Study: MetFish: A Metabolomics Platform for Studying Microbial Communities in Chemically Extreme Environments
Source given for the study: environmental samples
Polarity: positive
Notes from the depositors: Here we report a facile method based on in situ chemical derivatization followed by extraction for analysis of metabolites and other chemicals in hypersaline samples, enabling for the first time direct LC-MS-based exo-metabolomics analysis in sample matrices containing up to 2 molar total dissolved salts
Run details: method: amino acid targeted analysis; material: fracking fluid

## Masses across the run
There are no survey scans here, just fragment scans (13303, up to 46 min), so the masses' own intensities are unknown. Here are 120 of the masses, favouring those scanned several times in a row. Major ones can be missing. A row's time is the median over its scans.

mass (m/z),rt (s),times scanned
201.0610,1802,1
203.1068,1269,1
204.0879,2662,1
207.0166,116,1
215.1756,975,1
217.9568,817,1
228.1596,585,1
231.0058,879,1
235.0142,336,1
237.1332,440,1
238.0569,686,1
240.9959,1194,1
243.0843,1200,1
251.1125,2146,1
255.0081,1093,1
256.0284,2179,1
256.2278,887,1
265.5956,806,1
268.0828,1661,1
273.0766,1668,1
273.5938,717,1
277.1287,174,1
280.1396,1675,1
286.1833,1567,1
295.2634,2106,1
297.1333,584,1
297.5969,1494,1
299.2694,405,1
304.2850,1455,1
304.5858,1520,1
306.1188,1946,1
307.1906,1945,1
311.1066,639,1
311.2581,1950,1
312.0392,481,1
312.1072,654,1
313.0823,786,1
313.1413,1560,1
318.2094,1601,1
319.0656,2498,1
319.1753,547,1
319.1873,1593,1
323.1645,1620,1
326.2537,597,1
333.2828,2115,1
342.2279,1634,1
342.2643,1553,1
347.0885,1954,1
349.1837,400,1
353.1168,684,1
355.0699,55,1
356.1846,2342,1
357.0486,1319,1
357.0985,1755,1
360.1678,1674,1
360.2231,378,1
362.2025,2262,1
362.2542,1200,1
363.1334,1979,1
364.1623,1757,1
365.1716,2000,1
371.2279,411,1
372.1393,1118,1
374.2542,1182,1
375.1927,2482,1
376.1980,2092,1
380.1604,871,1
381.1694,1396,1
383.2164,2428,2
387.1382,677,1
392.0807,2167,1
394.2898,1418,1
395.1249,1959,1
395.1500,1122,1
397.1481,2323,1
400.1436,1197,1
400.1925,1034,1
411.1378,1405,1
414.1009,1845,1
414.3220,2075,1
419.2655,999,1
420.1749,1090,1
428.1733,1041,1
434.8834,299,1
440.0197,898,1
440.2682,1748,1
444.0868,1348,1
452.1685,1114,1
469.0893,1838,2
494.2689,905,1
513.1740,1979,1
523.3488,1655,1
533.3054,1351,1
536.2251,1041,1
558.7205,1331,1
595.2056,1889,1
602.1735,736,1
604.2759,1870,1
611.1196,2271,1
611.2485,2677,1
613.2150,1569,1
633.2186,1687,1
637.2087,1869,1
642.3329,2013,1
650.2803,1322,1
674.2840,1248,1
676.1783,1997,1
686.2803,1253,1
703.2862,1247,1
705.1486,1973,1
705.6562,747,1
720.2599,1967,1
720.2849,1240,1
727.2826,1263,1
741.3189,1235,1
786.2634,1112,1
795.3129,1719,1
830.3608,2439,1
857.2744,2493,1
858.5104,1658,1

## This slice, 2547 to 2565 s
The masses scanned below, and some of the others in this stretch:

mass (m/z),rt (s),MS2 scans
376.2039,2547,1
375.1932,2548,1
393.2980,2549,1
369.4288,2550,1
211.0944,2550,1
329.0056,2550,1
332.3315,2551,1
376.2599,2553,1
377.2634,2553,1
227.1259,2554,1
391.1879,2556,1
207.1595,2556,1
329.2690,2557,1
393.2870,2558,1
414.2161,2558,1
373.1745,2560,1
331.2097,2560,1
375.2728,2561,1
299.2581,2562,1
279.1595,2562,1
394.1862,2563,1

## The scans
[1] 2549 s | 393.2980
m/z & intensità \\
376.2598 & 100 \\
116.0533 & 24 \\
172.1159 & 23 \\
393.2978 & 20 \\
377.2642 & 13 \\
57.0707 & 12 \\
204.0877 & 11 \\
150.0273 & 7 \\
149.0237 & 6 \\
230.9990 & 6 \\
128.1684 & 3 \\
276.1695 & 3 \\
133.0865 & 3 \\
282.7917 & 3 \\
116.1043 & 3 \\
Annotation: Composition C22H42NaO4+; not identified further. Another ion of the same compound would help confirm this.

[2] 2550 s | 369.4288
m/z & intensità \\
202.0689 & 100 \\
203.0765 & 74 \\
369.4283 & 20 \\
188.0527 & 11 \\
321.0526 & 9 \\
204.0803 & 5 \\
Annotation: Tentative composition C25H54N+. The selected precursor is its M+1 isotope peak.

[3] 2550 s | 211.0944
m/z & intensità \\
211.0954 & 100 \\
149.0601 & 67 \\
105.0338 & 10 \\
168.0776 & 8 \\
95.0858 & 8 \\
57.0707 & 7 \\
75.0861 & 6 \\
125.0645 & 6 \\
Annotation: Small ions: 168.0776 C7H10N3O2+, 95.0858 C7H11+, 57.0707 C4H9+. Candidate ion formulas, none certain: C9H16NaO4+, score 0.10. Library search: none.

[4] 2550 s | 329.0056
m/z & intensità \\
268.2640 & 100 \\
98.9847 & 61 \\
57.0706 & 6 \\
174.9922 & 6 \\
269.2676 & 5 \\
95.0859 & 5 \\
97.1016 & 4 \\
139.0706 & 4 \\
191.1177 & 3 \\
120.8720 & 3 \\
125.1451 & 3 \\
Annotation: Small ions: 95.0859 C7H11+, 57.0706 C4H9+. No confident formula. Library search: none.

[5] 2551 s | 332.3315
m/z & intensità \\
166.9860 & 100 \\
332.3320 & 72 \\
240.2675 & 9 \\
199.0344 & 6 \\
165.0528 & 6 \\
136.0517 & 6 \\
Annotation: Tentative composition C23H42N+.

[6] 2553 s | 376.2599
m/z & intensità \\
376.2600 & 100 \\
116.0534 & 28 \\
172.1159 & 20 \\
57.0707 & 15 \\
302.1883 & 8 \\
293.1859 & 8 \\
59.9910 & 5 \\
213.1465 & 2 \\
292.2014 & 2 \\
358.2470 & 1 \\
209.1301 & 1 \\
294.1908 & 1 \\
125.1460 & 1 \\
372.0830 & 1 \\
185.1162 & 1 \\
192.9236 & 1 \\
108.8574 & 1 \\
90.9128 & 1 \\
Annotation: Composition C21H34N3O3+; not identified further. A better scan would help confirm this.

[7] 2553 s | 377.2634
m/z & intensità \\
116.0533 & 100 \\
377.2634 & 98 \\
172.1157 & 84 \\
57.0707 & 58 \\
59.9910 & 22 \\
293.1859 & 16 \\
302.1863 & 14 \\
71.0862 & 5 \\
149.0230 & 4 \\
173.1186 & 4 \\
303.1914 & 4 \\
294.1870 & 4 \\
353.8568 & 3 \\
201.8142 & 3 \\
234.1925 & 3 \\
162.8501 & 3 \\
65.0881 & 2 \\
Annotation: Tentative composition C21H34N3O3+. The selected precursor is its M+1 isotope peak.

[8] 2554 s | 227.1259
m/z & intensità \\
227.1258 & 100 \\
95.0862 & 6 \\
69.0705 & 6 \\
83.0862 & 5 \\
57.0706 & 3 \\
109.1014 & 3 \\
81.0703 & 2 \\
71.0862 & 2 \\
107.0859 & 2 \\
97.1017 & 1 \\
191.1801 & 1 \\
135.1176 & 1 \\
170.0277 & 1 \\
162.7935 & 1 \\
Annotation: Small ions: 97.1017 C7H13+, 83.0862 C6H11+, 71.0862 C5H11+, 69.0705 C5H9+, 57.0706 C4H9+. Candidate ion formulas, none certain: C10H20NaO4+, score 0.21. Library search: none.

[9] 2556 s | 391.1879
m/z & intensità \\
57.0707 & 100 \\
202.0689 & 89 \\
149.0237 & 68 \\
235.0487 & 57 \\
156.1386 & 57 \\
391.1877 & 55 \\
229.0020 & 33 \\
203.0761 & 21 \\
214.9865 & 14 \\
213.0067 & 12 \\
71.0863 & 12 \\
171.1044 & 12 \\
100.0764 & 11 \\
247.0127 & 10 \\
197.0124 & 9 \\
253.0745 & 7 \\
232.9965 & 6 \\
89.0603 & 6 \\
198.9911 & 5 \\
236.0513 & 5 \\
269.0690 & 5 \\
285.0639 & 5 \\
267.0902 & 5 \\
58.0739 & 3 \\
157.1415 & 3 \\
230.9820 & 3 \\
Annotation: Likely metal adduct ion. (p = 0.58)

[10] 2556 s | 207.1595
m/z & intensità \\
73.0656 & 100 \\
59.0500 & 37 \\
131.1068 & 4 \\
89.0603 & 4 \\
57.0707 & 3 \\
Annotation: Likely formula C10H22O4 ([M+H]+, ion C10H23O4+). (p = 0.98).
Peaks: 59.0500 C3H7O+ | 73.0656 C4H9O+ | 131.1068 C7H15O2+ (C3H8O2 lost)
Candidates for C10H22O4 [M+H]+, with the chance of each: COCC(C)OCC(C)OCC(C)O, p=0.23 | 3-[3-(3-methoxypropoxy)propoxy]propan-1-ol, COCCCOCCCOCCCO, p=0.05 | 1-[1-(2-methoxypropoxy)propan-2-yloxy]propan-2-ol, COC(C)COCC(C)OCC(C)O, p=0.03 | other, p=0.69

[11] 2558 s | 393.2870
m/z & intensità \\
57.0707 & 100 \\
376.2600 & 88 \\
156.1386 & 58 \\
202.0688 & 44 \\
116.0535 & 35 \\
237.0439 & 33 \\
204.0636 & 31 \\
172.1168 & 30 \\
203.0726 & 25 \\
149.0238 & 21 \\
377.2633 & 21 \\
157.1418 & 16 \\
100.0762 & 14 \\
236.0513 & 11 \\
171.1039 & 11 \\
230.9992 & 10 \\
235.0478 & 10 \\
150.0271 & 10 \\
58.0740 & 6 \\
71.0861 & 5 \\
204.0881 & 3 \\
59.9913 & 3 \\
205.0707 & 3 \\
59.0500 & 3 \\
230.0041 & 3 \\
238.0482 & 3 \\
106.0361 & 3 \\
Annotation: Tentative composition C21H37N4O3+. (p = 0.59).
Peaks: 57.0707 C4H9+ | 71.0861 C5H11+ | 100.0762 C5H10NO+ | 149.0238 C8H5O3+ | 156.1386 C9H18NO+ | 376.2600 C21H34N3O3+ (NH3 lost)
Candidates for C21H33N3O3 [M+NH4]+, with the chance of each: CC(C)(C)C(=O)Nc1cc(NC(=O)C(C)(C)C)cc(NC(=O)C(C)(C)C)c1, p=0.10 | other, p=0.90

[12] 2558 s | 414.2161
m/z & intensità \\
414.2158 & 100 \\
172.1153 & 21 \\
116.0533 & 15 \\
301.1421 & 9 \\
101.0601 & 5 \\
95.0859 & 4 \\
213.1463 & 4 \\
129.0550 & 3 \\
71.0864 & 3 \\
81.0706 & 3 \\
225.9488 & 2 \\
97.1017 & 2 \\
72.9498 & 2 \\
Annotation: Small ions: 101.0601 C5H9O2+, 97.1017 C7H13+, 95.0859 C7H11+, 81.0706 C6H9+, 71.0864 C5H11+. No confident formula. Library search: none.

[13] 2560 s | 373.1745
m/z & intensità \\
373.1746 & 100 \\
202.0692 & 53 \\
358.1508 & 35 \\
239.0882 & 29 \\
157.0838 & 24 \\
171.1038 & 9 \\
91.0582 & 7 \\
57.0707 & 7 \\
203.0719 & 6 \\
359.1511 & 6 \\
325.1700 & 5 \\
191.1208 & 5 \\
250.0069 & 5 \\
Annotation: [M+H]+ of C24H24N2S; best candidate, uncertain: CN(C)c1ccc(Sc2ccc(N(C)C)c3ccccc23)c2ccccc12. A better scan would help confirm this. (p = 0.58).
Peaks: 57.0707 C4H9+ | 91.0582 C4H11S+ | 202.0692 C12H12NS+ | 358.1508 C23H22N2S+• | 373.1746 precursor
Candidates for C24H24N2S [M+H]+, with the chance of each: CN(C)c1ccc(Sc2ccc(N(C)C)c3ccccc23)c2ccccc12, p=0.58 | other, p=0.42

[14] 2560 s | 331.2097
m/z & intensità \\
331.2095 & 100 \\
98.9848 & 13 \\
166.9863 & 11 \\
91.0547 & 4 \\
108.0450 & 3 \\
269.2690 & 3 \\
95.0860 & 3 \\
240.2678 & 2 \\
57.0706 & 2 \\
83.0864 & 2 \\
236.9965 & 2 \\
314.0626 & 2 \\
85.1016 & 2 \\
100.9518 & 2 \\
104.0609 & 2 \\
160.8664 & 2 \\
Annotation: Small ions: 108.0450 C6H6NO+, 95.0860 C7H11+, 91.0547 C7H7+, 85.1016 C6H13+, 83.0864 C6H11+, 57.0706 C4H9+. Often a marker: 91.0547 (benzyl or tropylium); isomers are possible. No confident formula. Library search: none.

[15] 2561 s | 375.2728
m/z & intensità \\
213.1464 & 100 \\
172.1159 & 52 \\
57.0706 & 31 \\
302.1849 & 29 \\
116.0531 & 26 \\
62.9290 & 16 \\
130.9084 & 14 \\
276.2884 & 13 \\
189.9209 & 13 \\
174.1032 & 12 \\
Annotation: Small ions: 57.0706 C4H9+. No confident formula. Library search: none.

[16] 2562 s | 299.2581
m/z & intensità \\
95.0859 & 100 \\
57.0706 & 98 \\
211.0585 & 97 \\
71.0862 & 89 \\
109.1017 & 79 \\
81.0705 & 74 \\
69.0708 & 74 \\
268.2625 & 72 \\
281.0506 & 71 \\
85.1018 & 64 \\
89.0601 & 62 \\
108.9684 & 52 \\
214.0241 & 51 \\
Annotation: Likely formula C18H34O3 ([M+H]+, ion C18H35O3+). (p = 0.74).
Peaks: 57.0706 C4H9+ | 69.0708 C5H9+ | 71.0862 C5H11+ | 81.0705 C6H9+ | 85.1018 C6H13+ | 95.0859 C7H11+ | 109.1017 C8H13+

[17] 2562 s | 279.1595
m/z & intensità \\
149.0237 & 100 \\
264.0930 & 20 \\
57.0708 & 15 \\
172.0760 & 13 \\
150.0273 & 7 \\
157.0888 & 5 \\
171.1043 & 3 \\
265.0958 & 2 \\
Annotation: [M+H]+ of C16H22O4; a weak lead is Dibutyl phthalate, CCCCOC(=O)c1ccccc1C(=O)OCCCC or something close to it. (p = 0.56). Likely class: Benzene and substituted derivatives.
Peaks: 57.0708 C4H9+ | 149.0237 C8H5O3+

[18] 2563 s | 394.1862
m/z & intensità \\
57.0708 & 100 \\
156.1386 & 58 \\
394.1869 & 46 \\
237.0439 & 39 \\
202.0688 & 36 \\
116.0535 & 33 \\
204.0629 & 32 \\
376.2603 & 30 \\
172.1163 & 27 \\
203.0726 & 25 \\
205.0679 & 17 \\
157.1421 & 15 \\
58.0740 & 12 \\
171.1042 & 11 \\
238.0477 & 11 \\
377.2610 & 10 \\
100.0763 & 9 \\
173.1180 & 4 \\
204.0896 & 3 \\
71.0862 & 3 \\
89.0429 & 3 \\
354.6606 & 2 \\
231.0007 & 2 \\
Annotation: Small ions: 100.0763 C5H10NO+, 57.0708 C4H9+. No confident formula. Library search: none.

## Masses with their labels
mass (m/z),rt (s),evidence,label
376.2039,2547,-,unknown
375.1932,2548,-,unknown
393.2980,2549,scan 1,probably C22H42NaO4+
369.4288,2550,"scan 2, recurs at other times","perhaps an isotope peak of C25H54N+ (perhaps background, or a peak's tail)"
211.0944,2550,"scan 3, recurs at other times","unknown (perhaps background, or a peak's tail)"
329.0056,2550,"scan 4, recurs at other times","unknown (perhaps background, or a peak's tail)"
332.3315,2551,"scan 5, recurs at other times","tentatively C23H42N+ (perhaps background, or a peak's tail)"
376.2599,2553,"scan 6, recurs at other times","probably C21H34N3O3+ (perhaps background, or a peak's tail)"
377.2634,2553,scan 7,perhaps an isotope peak of C21H34N3O3+
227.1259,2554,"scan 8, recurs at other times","unknown (perhaps background, or a peak's tail)"
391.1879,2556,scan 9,probably a metal adduct ion
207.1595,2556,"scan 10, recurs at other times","probably C10H22O4 [M+H]+ (perhaps background, or a peak's tail)"
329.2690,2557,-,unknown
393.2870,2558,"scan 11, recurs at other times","tentatively C21H37N4O3+ (perhaps background, or a peak's tail)"
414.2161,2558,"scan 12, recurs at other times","unknown (perhaps background, or a peak's tail)"
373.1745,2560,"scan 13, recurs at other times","tentatively CN(C)c1ccc(Sc2ccc(N(C)C)c3ccccc23)c2ccccc12, C24H24N2S [M+H]+ (perhaps background, or a peak's tail)"
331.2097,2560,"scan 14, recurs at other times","unknown (perhaps background, or a peak's tail)"
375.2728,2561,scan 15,unknown
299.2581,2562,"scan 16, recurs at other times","probably C18H34O3 [M+H]+ (perhaps background, or a peak's tail)"
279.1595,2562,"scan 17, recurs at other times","tentatively Dibutyl phthalate or an isomer, C16H22O4 [M+H]+, usually a lab contaminant (perhaps background, or a peak's tail)"
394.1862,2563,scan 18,unknown